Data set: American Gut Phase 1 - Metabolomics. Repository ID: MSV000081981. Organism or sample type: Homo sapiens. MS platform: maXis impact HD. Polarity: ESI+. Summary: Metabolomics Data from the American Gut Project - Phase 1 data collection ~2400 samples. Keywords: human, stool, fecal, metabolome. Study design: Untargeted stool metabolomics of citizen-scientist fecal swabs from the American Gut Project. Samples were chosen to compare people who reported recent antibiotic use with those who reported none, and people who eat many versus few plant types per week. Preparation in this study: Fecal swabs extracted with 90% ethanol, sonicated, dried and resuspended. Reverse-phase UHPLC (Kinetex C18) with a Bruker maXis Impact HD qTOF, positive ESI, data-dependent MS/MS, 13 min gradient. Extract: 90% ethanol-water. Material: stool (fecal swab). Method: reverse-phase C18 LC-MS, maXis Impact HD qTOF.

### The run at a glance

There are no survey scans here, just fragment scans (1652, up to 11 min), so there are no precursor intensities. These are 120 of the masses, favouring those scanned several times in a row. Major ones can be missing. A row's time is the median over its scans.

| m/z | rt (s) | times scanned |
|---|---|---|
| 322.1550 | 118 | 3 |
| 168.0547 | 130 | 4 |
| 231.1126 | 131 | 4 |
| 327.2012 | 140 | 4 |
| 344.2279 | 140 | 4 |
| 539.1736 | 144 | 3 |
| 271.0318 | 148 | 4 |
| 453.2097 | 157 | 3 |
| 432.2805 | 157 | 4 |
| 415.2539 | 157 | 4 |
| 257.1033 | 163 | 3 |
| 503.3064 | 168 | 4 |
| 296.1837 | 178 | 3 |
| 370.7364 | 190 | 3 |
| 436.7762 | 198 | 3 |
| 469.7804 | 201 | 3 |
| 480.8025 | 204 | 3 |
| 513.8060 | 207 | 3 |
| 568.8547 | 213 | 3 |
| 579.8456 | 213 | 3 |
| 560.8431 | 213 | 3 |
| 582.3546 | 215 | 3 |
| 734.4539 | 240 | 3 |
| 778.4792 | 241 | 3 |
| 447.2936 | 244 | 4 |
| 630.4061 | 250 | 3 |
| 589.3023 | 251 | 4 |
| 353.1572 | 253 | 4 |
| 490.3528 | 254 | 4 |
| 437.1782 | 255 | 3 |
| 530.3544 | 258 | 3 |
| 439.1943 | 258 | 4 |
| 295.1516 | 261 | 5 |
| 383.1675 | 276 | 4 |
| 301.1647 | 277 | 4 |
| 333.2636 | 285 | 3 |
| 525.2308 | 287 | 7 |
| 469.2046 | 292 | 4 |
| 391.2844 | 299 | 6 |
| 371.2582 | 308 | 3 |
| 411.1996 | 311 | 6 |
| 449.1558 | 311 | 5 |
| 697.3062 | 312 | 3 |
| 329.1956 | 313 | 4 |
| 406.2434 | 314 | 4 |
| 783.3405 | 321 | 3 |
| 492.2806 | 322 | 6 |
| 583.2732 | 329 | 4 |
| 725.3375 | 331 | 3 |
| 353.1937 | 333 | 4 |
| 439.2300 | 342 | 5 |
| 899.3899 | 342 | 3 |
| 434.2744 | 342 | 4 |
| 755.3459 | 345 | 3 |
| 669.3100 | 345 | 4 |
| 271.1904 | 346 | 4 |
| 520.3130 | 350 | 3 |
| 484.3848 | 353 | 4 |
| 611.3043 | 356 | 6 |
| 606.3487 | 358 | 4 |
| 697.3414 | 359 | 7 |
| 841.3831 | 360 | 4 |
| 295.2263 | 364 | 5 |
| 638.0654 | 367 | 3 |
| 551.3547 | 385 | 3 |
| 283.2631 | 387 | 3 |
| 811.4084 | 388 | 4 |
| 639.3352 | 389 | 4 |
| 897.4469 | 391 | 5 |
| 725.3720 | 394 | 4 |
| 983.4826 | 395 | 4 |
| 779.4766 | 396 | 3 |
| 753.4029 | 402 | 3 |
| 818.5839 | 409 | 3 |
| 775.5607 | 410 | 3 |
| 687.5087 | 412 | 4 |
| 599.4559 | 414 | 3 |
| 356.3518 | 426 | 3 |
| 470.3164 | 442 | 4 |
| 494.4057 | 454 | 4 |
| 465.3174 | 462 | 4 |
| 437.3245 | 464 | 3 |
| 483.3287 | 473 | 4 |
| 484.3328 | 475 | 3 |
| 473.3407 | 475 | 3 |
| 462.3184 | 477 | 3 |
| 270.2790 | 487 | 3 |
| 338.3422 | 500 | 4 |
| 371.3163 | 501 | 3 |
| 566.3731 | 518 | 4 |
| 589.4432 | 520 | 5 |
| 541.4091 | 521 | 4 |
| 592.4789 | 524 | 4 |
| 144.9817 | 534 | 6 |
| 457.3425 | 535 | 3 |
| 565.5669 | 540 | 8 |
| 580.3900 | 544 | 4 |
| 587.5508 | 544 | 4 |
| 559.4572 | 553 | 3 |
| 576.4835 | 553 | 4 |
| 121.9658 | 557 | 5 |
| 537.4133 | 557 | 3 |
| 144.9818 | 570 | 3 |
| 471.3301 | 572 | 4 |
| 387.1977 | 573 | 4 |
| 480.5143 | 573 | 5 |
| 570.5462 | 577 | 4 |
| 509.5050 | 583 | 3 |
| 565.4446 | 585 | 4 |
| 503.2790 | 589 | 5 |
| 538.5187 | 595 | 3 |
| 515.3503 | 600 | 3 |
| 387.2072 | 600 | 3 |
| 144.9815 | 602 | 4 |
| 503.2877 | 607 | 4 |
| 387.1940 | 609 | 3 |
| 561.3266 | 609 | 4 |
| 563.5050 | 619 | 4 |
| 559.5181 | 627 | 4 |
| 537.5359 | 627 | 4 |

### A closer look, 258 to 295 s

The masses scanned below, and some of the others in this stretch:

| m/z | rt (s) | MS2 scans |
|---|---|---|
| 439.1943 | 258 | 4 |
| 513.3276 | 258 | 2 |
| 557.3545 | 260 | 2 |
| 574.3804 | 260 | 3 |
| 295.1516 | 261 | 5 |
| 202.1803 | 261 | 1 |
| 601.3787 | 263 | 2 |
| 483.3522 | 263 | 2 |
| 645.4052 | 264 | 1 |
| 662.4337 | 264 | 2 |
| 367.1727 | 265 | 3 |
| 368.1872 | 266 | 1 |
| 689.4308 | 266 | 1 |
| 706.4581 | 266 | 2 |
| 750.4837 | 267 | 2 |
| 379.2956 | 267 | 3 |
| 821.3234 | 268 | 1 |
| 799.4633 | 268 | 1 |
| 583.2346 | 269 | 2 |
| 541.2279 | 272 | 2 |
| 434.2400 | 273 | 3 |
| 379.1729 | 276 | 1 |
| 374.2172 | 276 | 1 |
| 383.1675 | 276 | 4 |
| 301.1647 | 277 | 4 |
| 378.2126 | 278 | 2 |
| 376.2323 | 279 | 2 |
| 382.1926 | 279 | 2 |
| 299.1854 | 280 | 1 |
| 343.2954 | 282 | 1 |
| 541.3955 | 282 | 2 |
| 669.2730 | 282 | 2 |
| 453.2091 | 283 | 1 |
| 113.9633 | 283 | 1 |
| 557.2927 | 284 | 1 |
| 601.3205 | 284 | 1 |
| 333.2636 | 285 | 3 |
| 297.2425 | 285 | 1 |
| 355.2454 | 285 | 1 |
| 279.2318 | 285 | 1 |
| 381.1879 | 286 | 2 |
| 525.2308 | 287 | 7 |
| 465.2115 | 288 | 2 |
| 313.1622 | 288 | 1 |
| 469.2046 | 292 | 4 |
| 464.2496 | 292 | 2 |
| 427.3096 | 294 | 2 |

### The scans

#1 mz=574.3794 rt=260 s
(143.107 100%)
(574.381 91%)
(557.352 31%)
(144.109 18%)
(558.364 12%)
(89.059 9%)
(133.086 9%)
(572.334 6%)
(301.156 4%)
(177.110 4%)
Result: [M+NH4]+ of C26H52O12; best candidate, uncertain: CCCCCC(=O)OCCOCCOCCOCCOCCOCCOCCOCCOCCOCCO. Class: Fatty Acyls.
Chance of each structure for C26H52O12 [M+NH4]+: CCCCCC(=O)OCCOCCOCCOCCOCCOCCOCCOCCOCCOCCO: 69%; CCC(C)(C)C(=O)OCCOCCOCCOCCOCCOCCOCCOCCOCCOCCO: 4%; other: 27%
Peak formulas, by exact mass: 89.059 C4H9O2+; 143.107 C8H15O2+; 557.352 C26H53O12+ (loss of NH3); 574.381 C26H56NO12+ (precursor)

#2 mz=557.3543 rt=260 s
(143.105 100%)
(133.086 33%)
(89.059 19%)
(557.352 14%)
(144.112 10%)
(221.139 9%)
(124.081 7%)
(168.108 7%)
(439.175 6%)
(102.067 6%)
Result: Comes out with scan 1, and together they fit one molecule, C26H52O12, as [M+NH4]+ there and [M+H]+ here. That would make the ion C26H53O12+.

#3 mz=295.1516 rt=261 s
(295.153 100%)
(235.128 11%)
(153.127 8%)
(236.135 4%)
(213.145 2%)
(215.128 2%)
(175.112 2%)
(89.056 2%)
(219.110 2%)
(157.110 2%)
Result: Best ion formula, uncertain: C14H24NaO5+. A better scan would help confirm this.

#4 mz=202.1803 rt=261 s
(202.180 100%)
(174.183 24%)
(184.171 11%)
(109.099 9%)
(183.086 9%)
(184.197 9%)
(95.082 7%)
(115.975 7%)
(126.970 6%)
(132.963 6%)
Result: The ion is C11H24NO2+.

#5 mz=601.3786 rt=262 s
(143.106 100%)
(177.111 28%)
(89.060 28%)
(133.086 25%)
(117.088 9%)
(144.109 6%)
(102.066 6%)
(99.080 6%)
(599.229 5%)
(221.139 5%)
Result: Best ion formula, uncertain: C28H57O13+.
Chance of each structure for C28H56O13 [M+H]+: CCCCCC(=O)OCCOCCOCCOCCOCCOCCOCCOCCOCCOCCOCCO: 48%; other: 52%
Peak formulas, by exact mass: 89.060 C4H9O2+; 99.080 C6H11O+; 143.106 C8H15O2+; 221.139 C10H21O5+

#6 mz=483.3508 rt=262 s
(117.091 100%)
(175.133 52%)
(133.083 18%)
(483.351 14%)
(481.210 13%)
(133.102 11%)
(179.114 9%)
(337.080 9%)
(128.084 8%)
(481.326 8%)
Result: [M+H]+ of C24H50O9; probably PPG (8), CC(O)COC(C)COC(C)COC(C)COC(C)COC(C)COC(C)COC(C)CO or a near isomer. Class: Organooxygen compounds.
Chance of each structure for C24H50O9 [M+H]+: PPG (8), CC(O)COC(C)COC(C)COC(C)COC(C)COC(C)COC(C)COC(C)CO: 43%; other: 57%
Peak formulas, by exact mass: 117.091 C6H13O2+; 175.133 C9H19O3+; 483.351 C24H51O9+ (precursor)

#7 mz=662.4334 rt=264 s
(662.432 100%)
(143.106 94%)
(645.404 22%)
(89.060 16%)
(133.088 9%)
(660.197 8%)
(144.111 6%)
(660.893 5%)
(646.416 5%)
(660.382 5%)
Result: [M+NH4]+ of C30H60O14; best candidate, uncertain: CCCCCC(=O)OCCOCCOCCOCCOCCOCCOCCOCCOCCOCCOCCOCCO. Class: Fatty Acyls.
Chance of each structure for C30H60O14 [M+NH4]+: CCCCCC(=O)OCCOCCOCCOCCOCCOCCOCCOCCOCCOCCOCCOCCO: 66%; other: 34%
Peak formulas, by exact mass: 89.060 C4H9O2+; 143.106 C8H15O2+; 645.404 C30H61O14+ (loss of NH3); 662.432 C30H64NO14+ (precursor)

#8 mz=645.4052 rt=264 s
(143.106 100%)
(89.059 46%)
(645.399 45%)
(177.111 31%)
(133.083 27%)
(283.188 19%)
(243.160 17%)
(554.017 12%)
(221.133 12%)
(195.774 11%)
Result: Appears at about the same time as scan 7, and together they fit one molecule, C30H60O14, as [M+NH4]+ there and [M+H]+ here. So this ion is probably C30H61O14+.
Peak formulas, by exact mass: 89.059 C4H9O2+; 143.106 C8H15O2+; 221.133 C17H17+; 645.399 C30H61O14+ (precursor)

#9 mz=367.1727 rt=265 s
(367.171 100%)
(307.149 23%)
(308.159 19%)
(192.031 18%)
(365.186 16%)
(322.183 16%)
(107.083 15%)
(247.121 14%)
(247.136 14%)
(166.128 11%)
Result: Best ion formula, uncertain: C17H28NaO7+.

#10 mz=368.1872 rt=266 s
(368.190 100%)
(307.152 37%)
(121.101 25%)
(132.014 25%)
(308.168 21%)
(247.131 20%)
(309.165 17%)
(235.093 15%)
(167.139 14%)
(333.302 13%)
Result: Best ion formula, uncertain: C19H30NO4S+. A better scan would help confirm this.

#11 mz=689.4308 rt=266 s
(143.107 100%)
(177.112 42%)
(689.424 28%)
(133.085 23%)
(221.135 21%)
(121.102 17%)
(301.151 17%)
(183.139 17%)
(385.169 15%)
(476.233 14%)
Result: Best ion formula, uncertain: C32H65O15+. This ion alone may not settle the call.

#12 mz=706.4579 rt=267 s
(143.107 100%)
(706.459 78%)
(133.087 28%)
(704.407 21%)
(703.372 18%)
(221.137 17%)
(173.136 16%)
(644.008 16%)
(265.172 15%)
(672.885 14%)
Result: Best ion formula, uncertain: C32H68NO15+. A better scan would help confirm this.

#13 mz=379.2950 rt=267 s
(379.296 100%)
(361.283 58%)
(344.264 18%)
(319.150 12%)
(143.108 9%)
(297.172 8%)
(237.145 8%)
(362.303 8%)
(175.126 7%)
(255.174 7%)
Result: Best ion formula, uncertain: C22H39N2O3+.

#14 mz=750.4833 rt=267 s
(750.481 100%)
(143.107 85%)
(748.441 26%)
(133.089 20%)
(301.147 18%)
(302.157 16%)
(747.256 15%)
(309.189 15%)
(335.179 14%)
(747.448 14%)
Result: Best ion formula, uncertain: C34H72NO16+. A better scan would help confirm this.

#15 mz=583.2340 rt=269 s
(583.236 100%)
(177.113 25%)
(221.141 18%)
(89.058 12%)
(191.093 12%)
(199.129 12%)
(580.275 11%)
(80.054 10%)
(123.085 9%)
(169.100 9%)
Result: Best ion formula, uncertain: C26H40NaO13+. A better scan would help confirm this.

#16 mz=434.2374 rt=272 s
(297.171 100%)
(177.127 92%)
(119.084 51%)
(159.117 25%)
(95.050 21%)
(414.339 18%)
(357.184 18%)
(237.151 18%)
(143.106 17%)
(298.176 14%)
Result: The ion is C20H36NO9+. A better scan would help confirm this.
Peak formulas, by exact mass: 143.106 C8H15O2+; 159.117 C12H15+; 177.127 C12H17O+; 237.151 C17H19N+•; 297.171 C16H25O5+

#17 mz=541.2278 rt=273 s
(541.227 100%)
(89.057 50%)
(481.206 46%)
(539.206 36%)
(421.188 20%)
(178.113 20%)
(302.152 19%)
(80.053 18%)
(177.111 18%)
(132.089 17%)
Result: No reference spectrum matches. No formula scored well. Losses from the precursor: C2H4O2 to 481.206.

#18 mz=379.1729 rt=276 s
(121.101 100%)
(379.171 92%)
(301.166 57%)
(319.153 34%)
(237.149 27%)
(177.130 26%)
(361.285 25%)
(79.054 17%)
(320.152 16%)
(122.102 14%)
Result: Best ion formula, uncertain: C18H28NaO7+. A better scan would help confirm this.
Peak formulas, by exact mass: 79.054 C6H7+; 121.101 C9H13+; 237.149 C14H21O3+; 379.171 C18H28NaO7+ (precursor)

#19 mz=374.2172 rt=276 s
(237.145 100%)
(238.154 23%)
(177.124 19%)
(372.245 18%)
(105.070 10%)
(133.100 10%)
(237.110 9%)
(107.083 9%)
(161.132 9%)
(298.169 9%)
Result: The ion is C18H32NO7+. A better scan would help confirm this. Some main peaks are unassigned, so the spectrum may be mixed.

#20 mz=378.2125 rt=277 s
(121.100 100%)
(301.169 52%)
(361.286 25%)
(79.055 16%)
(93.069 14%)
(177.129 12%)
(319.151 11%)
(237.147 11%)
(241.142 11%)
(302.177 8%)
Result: The ion is C17H32NO8+. A better scan would help confirm this.
Peak formulas, by exact mass: 79.055 C6H7+; 93.069 C7H9+; 121.100 C9H13+; 237.147 C14H21O3+; 241.142 C13H21O4+

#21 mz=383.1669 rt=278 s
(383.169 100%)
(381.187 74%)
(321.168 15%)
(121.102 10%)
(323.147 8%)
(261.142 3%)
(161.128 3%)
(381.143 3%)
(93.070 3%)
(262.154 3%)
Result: C17H28NaO8+; most likely C17H28O8 as [M+Na]+. No structure assigned.

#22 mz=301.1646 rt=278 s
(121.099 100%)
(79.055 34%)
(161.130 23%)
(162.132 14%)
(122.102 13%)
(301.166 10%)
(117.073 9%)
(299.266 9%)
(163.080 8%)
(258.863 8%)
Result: The ion is C15H25O6+. A better scan would help confirm this. Some main peaks are unassigned, so the spectrum may be mixed.

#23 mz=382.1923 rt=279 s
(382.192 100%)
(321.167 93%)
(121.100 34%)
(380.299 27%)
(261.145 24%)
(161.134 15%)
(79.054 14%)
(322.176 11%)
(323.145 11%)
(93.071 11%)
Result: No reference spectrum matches. No formula scored well. By mass alone: 121.100 C9H13+, 79.054 C6H7+.

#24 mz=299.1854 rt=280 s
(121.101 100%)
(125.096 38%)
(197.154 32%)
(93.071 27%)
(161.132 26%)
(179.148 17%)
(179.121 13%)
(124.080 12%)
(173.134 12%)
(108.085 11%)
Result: C16H27O5+; most likely C16H26O5 as [M+H]+. No structure assigned.
Chance of each structure for C16H26O5 [M+H]+: COC1OC(OC(C)=O)C23OCCC2C(C)CCC3C1C: 20%; CC(=O)OCCCC12OC1(C)CC(OC(C)=O)CC2(C)C: 10%; [(E)-12-acetyloxy-6-oxododec-7-enyl] acetate, CC(=O)OCCCCC=CC(=O)CCCCCOC(C)=O: 3%; other: 67%
Peak formulas, by exact mass: 121.101 C9H13+; 125.096 C8H13O+; 161.132 C12H17+; 197.154 C12H21O2+

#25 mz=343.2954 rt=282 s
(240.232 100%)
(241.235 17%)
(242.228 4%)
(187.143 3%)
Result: The ion is C19H39N2O3+. Class: Carboxylic acids and derivatives. A better scan would help confirm this.
Peak formulas, by exact mass: 240.232 C15H30NO+

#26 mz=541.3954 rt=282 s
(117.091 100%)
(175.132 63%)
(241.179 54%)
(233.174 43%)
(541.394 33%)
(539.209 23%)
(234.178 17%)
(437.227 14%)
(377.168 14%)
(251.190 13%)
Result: Likely PPG (9), CC(O)COC(C)COC(C)COC(C)COC(C)COC(C)COC(C)COC(C)COC(C)CO (C27H56O10, [M+H]+). Class: Organooxygen compounds.
Chance of each structure for C27H56O10 [M+H]+: PPG (9), CC(O)COC(C)COC(C)COC(C)COC(C)COC(C)COC(C)COC(C)COC(C)CO: 83%; other: 17%
Peak formulas, by exact mass: 117.091 C6H13O2+; 175.132 C9H19O3+; 233.174 C12H25O4+; 241.179 C14H25O3+; 541.394 C27H57O10+ (precursor)

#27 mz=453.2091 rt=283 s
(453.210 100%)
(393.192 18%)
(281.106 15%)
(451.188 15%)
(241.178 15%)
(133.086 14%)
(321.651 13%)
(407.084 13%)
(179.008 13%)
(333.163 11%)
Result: Best ion formula, uncertain: C21H34NaO9+. A better scan would help confirm this.

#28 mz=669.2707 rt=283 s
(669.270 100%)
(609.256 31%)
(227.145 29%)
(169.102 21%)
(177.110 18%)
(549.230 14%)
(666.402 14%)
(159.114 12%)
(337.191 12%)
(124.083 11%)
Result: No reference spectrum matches. No formula scored well.

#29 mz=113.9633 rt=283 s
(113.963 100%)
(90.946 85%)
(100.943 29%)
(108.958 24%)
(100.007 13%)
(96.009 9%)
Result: Reads as inorganic or metal-containing ion. A better scan would help confirm this.

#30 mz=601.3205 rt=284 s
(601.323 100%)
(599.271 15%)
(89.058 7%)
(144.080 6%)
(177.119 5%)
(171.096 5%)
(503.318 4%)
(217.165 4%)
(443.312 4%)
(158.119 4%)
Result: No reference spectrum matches. No formula scored well. By mass alone: 144.080 C10H10N+.

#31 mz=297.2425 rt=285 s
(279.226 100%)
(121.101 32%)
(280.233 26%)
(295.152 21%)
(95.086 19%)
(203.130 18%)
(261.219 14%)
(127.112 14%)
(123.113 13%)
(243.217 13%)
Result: The ion is C18H33O3+. Some main peaks are unassigned, so the spectrum may be mixed.

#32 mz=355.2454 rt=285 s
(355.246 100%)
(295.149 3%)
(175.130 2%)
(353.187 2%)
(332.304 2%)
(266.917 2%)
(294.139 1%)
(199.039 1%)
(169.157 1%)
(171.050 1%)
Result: The ion is C18H36NaO5+. This ion alone may not settle the call.

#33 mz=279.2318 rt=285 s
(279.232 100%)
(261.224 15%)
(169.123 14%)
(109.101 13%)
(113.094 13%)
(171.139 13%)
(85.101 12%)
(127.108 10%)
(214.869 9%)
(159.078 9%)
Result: Best ion formula, uncertain: C18H31O2+.

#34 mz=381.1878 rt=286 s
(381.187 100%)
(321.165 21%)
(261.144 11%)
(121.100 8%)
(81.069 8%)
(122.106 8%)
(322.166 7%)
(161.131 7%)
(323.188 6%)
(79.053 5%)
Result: Best ion formula, uncertain: C18H30NaO7+.

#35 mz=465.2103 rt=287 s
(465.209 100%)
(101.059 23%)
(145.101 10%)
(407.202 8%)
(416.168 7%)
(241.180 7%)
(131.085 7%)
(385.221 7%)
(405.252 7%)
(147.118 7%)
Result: Best ion formula, uncertain: C22H34NaO9+. A better scan would help confirm this.

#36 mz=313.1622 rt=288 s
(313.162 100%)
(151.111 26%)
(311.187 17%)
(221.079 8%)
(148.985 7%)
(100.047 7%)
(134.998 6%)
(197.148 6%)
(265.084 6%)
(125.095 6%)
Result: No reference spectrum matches. No formula scored well. Losses from the precursor: C6H10O5 to 151.111.

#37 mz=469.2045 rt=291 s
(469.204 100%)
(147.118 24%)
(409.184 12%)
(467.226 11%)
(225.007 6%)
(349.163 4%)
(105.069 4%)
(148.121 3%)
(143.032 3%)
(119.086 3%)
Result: Best ion formula, uncertain: C21H34NaO10+. A better scan would help confirm this.

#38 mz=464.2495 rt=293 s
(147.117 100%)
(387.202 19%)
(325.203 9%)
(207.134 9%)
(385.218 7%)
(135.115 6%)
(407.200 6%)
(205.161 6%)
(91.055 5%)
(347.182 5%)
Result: C21H38NO10+; most likely C21H34O10 as [M+NH4]+. No structure assigned. A better scan would help confirm this.
Peak formulas, by exact mass: 91.055 C7H7+; 147.117 C11H15+; 387.202 C19H31O8+ (loss of C2H7NO2)

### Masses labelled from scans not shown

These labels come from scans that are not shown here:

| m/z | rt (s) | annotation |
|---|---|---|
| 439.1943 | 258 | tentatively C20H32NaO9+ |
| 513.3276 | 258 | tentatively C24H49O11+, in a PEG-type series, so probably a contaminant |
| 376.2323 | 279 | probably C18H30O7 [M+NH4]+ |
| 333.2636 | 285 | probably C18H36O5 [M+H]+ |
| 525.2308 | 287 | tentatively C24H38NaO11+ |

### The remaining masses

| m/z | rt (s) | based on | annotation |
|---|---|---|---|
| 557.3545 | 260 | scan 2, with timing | probably [M+H]+ of the molecule that gives 574.3804 (tentatively CCCCCC(=O)OCCOCCOCCOCCOCCOCCOCCOCCOCCOCCO), usually a lab contaminant |
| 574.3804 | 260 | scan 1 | tentatively CCCCCC(=O)OCCOCCOCCOCCOCCOCCOCCOCCOCCOCCO, C26H52O12 [M+NH4]+, usually a lab contaminant |
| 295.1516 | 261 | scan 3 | tentatively C14H24NaO5+ |
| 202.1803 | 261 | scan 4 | probably C11H24NO2+ |
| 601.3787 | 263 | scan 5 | tentatively C28H57O13+, in a PEG-type series, so probably a contaminant |
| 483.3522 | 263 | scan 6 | likely PPG (8) or an isomer, C24H50O9 [M+H]+, usually a lab contaminant |
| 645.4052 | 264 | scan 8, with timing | probably [M+H]+ of the molecule that gives 662.4337 (C30H60O14), usually a lab contaminant |
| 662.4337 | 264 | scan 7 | tentatively CCCCCC(=O)OCCOCCOCCOCCOCCOCCOCCOCCOCCOCCOCCOCCO, C30H60O14 [M+NH4]+, usually a lab contaminant |
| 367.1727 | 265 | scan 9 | tentatively C17H28NaO7+ |
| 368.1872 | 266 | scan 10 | tentatively C19H30NO4S+ |
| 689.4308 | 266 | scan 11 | tentatively C32H65O15+, in a PEG-type series, so probably a contaminant |
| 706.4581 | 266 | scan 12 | tentatively C32H68NO15+ |
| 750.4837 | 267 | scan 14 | tentatively C34H72NO16+ |
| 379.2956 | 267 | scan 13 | tentatively C22H39N2O3+ |
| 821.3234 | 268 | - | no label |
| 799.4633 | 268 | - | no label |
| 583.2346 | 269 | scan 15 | tentatively C26H40NaO13+ |
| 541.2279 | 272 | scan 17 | no label |
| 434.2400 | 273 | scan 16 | probably C20H36NO9+ |
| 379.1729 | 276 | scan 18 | tentatively C18H28NaO7+ |
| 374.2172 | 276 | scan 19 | probably C18H32NO7+ (the spectrum may be mixed) |
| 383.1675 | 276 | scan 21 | probably C17H28O8 [M+Na]+ |
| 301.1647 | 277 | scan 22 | probably C15H25O6+ (the spectrum may be mixed) |
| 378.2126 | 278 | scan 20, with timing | probably [M+NH4]+ of the molecule that gives 383.1675 (C17H28O8) |
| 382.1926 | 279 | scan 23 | no label |
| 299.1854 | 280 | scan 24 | probably C16H26O5 [M+H]+ |
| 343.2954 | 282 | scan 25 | probably C19H39N2O3+ |
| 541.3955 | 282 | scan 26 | likely PPG (9), C27H56O10 [M+H]+, usually a lab contaminant |
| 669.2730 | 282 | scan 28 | no label |
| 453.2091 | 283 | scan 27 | tentatively C21H34NaO9+ |
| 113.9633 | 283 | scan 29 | probably an inorganic or metal-containing ion |
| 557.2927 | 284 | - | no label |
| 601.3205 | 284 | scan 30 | no label |
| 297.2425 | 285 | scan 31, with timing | probably [M+H-2H2O]+ of the molecule that gives 333.2636 (C18H36O5) |
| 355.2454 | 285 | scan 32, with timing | probably [M+Na]+ of the molecule that gives 333.2636 (C18H36O5) |
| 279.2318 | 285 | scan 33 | tentatively C18H31O2+ |
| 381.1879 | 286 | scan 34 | tentatively C18H30NaO7+ |
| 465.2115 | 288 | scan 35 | tentatively C22H34NaO9+ |
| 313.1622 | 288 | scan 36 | no label |
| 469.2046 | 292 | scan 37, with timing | probably [M+Na]+ of the molecule that gives 464.2496 (C21H34O10) |
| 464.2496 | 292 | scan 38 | probably C21H34O10 [M+NH4]+ |
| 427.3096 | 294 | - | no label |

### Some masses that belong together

- At 260 s, 2 masses probably come from one molecule, tentatively CCCCCC(=O)OCCOCCOCCOCCOCCOCCOCCOCCOCCOCCO (C26H52O12), usually a lab contaminant: 574.3804 [M+NH4]+ and 557.3545 [M+H]+.
- At 264 s, 2 masses probably come from one molecule, tentatively CCCCCC(=O)OCCOCCOCCOCCOCCOCCOCCOCCOCCOCCOCCOCCO (C30H60O14), usually a lab contaminant: 662.4337 [M+NH4]+ and 645.4052 [M+H]+.
- At 276 s, 2 masses probably come from one molecule, C17H28O8: 383.1675 [M+Na]+ and 378.2126 [M+NH4]+.
- At 285 s, 3 masses probably come from one molecule, C18H36O5: 333.2636 [M+H]+, 355.2454 [M+Na]+ and 297.2425 [M+H-2H2O]+.
- At 292 s, 2 masses probably come from one molecule, C21H34O10: 464.2496 [M+NH4]+ and 469.2046 [M+Na]+.